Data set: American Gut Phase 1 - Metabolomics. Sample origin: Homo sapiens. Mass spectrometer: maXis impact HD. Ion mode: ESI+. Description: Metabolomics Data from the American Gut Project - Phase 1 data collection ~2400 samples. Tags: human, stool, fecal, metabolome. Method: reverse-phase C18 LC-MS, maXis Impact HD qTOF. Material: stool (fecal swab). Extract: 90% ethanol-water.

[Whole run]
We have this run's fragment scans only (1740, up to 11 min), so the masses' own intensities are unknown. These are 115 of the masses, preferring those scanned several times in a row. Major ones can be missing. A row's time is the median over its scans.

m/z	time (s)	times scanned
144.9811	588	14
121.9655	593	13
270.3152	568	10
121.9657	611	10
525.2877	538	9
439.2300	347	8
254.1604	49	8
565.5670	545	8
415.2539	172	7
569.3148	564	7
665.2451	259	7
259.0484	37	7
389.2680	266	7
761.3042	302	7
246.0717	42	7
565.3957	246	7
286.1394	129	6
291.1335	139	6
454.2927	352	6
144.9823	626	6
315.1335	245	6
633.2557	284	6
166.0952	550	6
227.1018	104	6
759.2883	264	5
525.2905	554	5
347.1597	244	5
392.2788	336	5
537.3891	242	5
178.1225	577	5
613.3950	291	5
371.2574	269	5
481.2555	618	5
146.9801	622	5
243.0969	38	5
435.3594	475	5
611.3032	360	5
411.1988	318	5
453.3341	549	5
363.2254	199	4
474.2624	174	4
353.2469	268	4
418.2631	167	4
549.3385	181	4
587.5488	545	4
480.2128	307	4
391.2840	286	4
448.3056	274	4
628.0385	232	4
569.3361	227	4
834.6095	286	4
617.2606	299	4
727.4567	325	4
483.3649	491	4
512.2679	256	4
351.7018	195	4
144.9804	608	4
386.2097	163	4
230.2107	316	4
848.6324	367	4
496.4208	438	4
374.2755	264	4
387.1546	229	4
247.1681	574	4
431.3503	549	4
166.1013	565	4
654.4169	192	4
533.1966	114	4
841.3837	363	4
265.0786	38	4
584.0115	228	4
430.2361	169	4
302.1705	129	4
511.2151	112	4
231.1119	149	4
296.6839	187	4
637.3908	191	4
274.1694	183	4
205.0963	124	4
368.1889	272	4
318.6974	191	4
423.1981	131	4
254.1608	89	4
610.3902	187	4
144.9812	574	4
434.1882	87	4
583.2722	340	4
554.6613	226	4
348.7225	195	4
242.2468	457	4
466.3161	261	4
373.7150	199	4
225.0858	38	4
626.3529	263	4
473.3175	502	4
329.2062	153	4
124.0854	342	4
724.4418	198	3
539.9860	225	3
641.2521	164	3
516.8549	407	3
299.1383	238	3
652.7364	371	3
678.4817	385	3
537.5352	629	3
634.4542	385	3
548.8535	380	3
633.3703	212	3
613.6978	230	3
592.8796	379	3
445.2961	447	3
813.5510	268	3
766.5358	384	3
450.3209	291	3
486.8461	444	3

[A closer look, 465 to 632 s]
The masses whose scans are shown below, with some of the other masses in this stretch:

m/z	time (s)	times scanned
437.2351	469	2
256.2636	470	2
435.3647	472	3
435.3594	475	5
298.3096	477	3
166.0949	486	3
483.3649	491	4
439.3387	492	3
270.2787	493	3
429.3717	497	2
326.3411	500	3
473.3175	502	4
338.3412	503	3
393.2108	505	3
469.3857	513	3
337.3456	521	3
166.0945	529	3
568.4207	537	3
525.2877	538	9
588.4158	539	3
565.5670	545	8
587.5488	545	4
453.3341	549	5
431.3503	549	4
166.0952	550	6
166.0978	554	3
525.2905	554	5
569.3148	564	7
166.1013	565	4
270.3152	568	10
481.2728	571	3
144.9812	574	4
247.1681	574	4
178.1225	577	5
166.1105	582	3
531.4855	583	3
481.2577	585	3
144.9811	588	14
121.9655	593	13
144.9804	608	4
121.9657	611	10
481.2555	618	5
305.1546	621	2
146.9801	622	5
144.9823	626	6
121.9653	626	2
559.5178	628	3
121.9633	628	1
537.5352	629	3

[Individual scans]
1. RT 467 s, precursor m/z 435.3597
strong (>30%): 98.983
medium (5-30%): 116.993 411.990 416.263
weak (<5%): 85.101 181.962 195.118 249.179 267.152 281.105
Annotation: Tentatively Tris(2-ethylhexyl)phosphate, CCCCC(CC)COP(=O)(OCC(CC)CCCC)OCC(CC)CCCC (C24H51O4P, [M+H]+). Likely class: Organic phosphoric acids and derivatives. This scan alone may not settle the call.
Candidates for C24H51O4P [M+H]+, with the chance of each: Tris(2-ethylhexyl)phosphate, CCCCC(CC)COP(=O)(OCC(CC)CCCC)OCC(CC)CCCC 0.52; trioctyl phosphate, CCCCCCCCOP(=O)(OCCCCCCCC)OCCCCCCCC 0.12; tris(6-methylheptan-2-yl) phosphate, CC(C)CCCC(C)OP(=O)(OC(C)CCCC(C)C)OC(C)CCCC(C)C 0.05; trioctan-4-yl phosphate, CCCCC(CCC)OP(=O)(OC(CCC)CCCC)OC(CCC)CCCC 0.04; tris(5-methylheptyl) phosphate, CCC(C)CCCCOP(=O)(OCCCCC(C)CC)OCCCCC(C)CC 0.04; none of these 0.23
Peaks: 98.983 H4O4P+

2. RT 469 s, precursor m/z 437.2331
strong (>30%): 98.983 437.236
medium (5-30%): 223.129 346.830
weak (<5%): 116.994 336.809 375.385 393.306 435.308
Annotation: Tentative formulas, best first: C18H38NaO10+, score 0.21.

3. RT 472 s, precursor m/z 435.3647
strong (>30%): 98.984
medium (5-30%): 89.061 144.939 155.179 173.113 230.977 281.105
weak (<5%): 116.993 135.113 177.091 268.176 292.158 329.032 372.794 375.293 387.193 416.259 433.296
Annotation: Best ion formula, uncertain: C24H51O6+. Possibly formed in the source. Much of the strong signal is not assigned to this ion.

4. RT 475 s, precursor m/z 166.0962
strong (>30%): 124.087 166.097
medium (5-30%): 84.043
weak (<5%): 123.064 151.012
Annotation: Best ion formula, uncertain: C8H12N3O+. This scan alone may not settle the call.
Peaks: 166.097 precursor; 124.087 C6H10N3+ (C2H2O lost); 84.043 C4H6NO+ (C4H6N2 lost)

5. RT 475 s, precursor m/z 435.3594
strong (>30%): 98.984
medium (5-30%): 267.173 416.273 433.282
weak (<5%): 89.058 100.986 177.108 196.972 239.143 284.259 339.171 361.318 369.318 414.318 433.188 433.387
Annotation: Tentatively Tris(2-ethylhexyl)phosphate, CCCCC(CC)COP(=O)(OCC(CC)CCCC)OCC(CC)CCCC or a related isomer (C24H51O4P, [M+H]+). Likely class: Organic phosphoric acids and derivatives.
Candidates for C24H51O4P [M+H]+, with the chance of each: Tris(2-ethylhexyl)phosphate, CCCCC(CC)COP(=O)(OCC(CC)CCCC)OCC(CC)CCCC 0.33; didodecyl hydrogen phosphate, CCCCCCCCCCCCOP(=O)(O)OCCCCCCCCCCCC 0.07; trioctyl phosphate, CCCCCCCCOP(=O)(OCCCCCCCC)OCCCCCCCC 0.03; none of these 0.57
Peaks: 98.984 H4O4P+

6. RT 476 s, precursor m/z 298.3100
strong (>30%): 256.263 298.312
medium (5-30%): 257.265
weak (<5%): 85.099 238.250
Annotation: Tentative formulas, best first: C19H40NO+, score 0.65. Top candidate: [M+H]+ of C19H39NO. Mass differences fit C3H6 to 256.263.

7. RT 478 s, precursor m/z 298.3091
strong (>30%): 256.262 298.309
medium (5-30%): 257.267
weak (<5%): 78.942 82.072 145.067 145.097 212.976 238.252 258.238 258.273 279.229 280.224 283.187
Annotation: Likely formula C19H39NO ([M+H]+, ion C19H40NO+). Likely class: Fatty Acyls. This scan alone may not settle the call.
Peaks: 298.309 precursor; 256.262 C16H34NO+ (C3H6 lost)

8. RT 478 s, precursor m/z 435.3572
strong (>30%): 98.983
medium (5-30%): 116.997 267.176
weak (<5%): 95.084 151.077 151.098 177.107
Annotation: Likely formula C24H51O4P ([M+H]+, ion C24H52O4P+). Likely class: Organic phosphoric acids and derivatives. This scan alone may not settle the call.
Candidates for C24H51O4P [M+H]+, with the chance of each: Tris(2-ethylhexyl)phosphate, CCCCC(CC)COP(=O)(OCC(CC)CCCC)OCC(CC)CCCC 0.18; trioctyl phosphate, CCCCCCCCOP(=O)(OCCCCCCCC)OCCCCCCCC 0.03; none of these 0.79
Peaks: 98.983 H4O4P+

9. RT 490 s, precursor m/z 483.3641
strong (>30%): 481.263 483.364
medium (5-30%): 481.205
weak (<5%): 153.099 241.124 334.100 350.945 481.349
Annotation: Best ion formula, uncertain: C26H52NaO6+. This ion alone may not settle the call.

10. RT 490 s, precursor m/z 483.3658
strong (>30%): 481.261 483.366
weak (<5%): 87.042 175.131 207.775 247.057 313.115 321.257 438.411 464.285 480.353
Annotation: Best ion formula, uncertain: C26H52NaO6+. This ion alone may not settle the call.

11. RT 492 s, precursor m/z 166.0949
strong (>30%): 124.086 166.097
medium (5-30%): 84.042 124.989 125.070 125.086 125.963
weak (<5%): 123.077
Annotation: Likely formula C8H11N3O ([M+H]+, ion C8H12N3O+).
Candidates for C8H11N3O [M+H]+, with the chance of each: CC(=O)Nc1ccc(C)c(N)n1 (in silico) 0.08; CC(=O)Nc1cc(C)cc(N)n1 (in silico) 0.04; CC(=O)Nc1nc(N)ccc1C (in silico) 0.03; none of these 0.85
Peaks: 166.097 precursor; 125.070 C6H9N2O+ (C2H3N lost); 124.086 C6H10N3+ (C2H2O lost)

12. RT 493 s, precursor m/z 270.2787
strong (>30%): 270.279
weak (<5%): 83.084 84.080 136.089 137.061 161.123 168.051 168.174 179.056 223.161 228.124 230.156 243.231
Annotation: Best ion formula, uncertain: C17H36NO+.

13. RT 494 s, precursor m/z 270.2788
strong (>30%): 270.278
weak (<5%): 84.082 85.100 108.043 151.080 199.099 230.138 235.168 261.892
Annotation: Composition C17H36NO+; not identified further. This scan alone may not settle the call.

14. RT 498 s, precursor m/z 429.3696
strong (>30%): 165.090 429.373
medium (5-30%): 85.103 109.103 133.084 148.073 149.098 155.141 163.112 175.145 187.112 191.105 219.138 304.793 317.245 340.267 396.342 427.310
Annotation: Composition C29H49O2+; not identified further. This scan alone may not settle the call.

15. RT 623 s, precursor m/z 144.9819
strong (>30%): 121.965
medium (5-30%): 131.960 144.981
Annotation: Reads as inorganic or metal-containing ion.

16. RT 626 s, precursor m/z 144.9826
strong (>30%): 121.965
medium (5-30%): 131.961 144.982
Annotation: Reads as inorganic or metal-containing ion.

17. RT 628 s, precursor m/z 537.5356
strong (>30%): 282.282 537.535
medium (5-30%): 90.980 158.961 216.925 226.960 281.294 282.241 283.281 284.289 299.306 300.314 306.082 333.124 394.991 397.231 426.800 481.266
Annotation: Best ion formula, uncertain: C34H69N2O2+.

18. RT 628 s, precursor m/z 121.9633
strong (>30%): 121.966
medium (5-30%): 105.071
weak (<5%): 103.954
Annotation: Reads as inorganic or metal-containing ion. This scan alone may not settle the call.

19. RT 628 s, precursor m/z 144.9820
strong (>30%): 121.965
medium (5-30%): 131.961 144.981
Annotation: Reads as inorganic or metal-containing ion.

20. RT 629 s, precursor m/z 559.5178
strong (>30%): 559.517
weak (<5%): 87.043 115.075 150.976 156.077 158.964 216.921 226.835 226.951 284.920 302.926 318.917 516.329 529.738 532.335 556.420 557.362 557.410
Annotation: Best ion formula, uncertain: C34H68N2NaO2+. This ion alone may not settle the call.

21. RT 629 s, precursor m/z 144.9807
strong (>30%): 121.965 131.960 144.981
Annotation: Reads as inorganic or metal-containing ion.

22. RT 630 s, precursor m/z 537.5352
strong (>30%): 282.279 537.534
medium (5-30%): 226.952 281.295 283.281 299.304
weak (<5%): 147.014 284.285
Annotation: Likely formula C34H68N2O2 ([M+H]+, ion C34H69N2O2+). This scan alone may not settle the call.
Candidates for C34H68N2O2 [M+H]+, with the chance of each: N-[2-(hexadecanoylamino)ethyl]hexadecanamide, CCCCCCCCCCCCCCCC(=O)NCCNC(=O)CCCCCCCCCCCCCCC 0.24; 2-hexyl-N-[2-(2-hexyldecanoylamino)ethyl]decanamide, CCCCCCCCC(CCCCCC)C(=O)NCCNC(=O)C(CCCCCC)CCCCCCCC 0.04; none of these 0.72
Peaks: 537.534 precursor; 299.304 C18H39N2O+; 282.279 C18H36NO+; 281.295 C18H37N2+

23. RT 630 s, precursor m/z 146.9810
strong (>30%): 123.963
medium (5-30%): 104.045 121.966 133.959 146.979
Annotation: Reads as inorganic or metal-containing ion.

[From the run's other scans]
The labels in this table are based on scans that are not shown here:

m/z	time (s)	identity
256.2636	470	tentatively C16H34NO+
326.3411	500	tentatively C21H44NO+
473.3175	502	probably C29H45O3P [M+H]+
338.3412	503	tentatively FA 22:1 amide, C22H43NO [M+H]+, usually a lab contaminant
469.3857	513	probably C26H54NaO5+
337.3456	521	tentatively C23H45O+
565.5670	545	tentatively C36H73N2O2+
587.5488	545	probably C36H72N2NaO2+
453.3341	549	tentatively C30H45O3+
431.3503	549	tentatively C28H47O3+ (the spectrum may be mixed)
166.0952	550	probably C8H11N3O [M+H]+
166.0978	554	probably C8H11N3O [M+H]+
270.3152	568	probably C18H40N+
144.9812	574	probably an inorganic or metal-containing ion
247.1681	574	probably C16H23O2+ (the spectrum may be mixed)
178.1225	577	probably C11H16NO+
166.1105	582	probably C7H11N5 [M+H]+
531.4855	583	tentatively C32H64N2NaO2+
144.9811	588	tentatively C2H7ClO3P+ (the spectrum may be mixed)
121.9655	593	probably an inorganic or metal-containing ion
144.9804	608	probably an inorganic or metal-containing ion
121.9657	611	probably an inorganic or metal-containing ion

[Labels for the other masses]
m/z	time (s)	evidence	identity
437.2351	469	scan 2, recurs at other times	unlabelled (perhaps background, or a peak's tail)
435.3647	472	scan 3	tentatively C24H51O6+ (the spectrum may be mixed)
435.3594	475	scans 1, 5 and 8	tentatively Tris(2-ethylhexyl)phosphate, C24H51O4P [M+H]+, usually a lab contaminant
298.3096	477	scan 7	probably C19H39NO [M+H]+
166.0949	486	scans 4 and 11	probably C8H11N3O [M+H]+
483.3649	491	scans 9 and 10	tentatively C26H52NaO6+
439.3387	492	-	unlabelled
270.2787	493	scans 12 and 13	tentatively C17H36NO+
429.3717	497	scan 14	probably C29H49O2+
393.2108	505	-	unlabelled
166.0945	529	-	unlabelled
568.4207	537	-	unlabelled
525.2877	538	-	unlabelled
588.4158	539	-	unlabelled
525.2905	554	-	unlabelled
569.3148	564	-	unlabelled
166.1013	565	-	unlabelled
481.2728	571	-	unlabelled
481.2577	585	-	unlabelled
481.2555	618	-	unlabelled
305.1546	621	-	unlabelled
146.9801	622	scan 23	probably an inorganic or metal-containing ion
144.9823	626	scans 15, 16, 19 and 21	probably an inorganic or metal-containing ion
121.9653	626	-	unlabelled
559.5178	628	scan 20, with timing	probably [M+Na]+ of the molecule that gives 537.5352 (C34H68N2O2)
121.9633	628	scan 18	probably an inorganic or metal-containing ion
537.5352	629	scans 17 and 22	probably C34H68N2O2 [M+H]+

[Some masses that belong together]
- At 629 s, 2 masses probably come from one molecule, C34H68N2O2: 537.5352 [M+H]+ and 559.5178 [M+Na]+.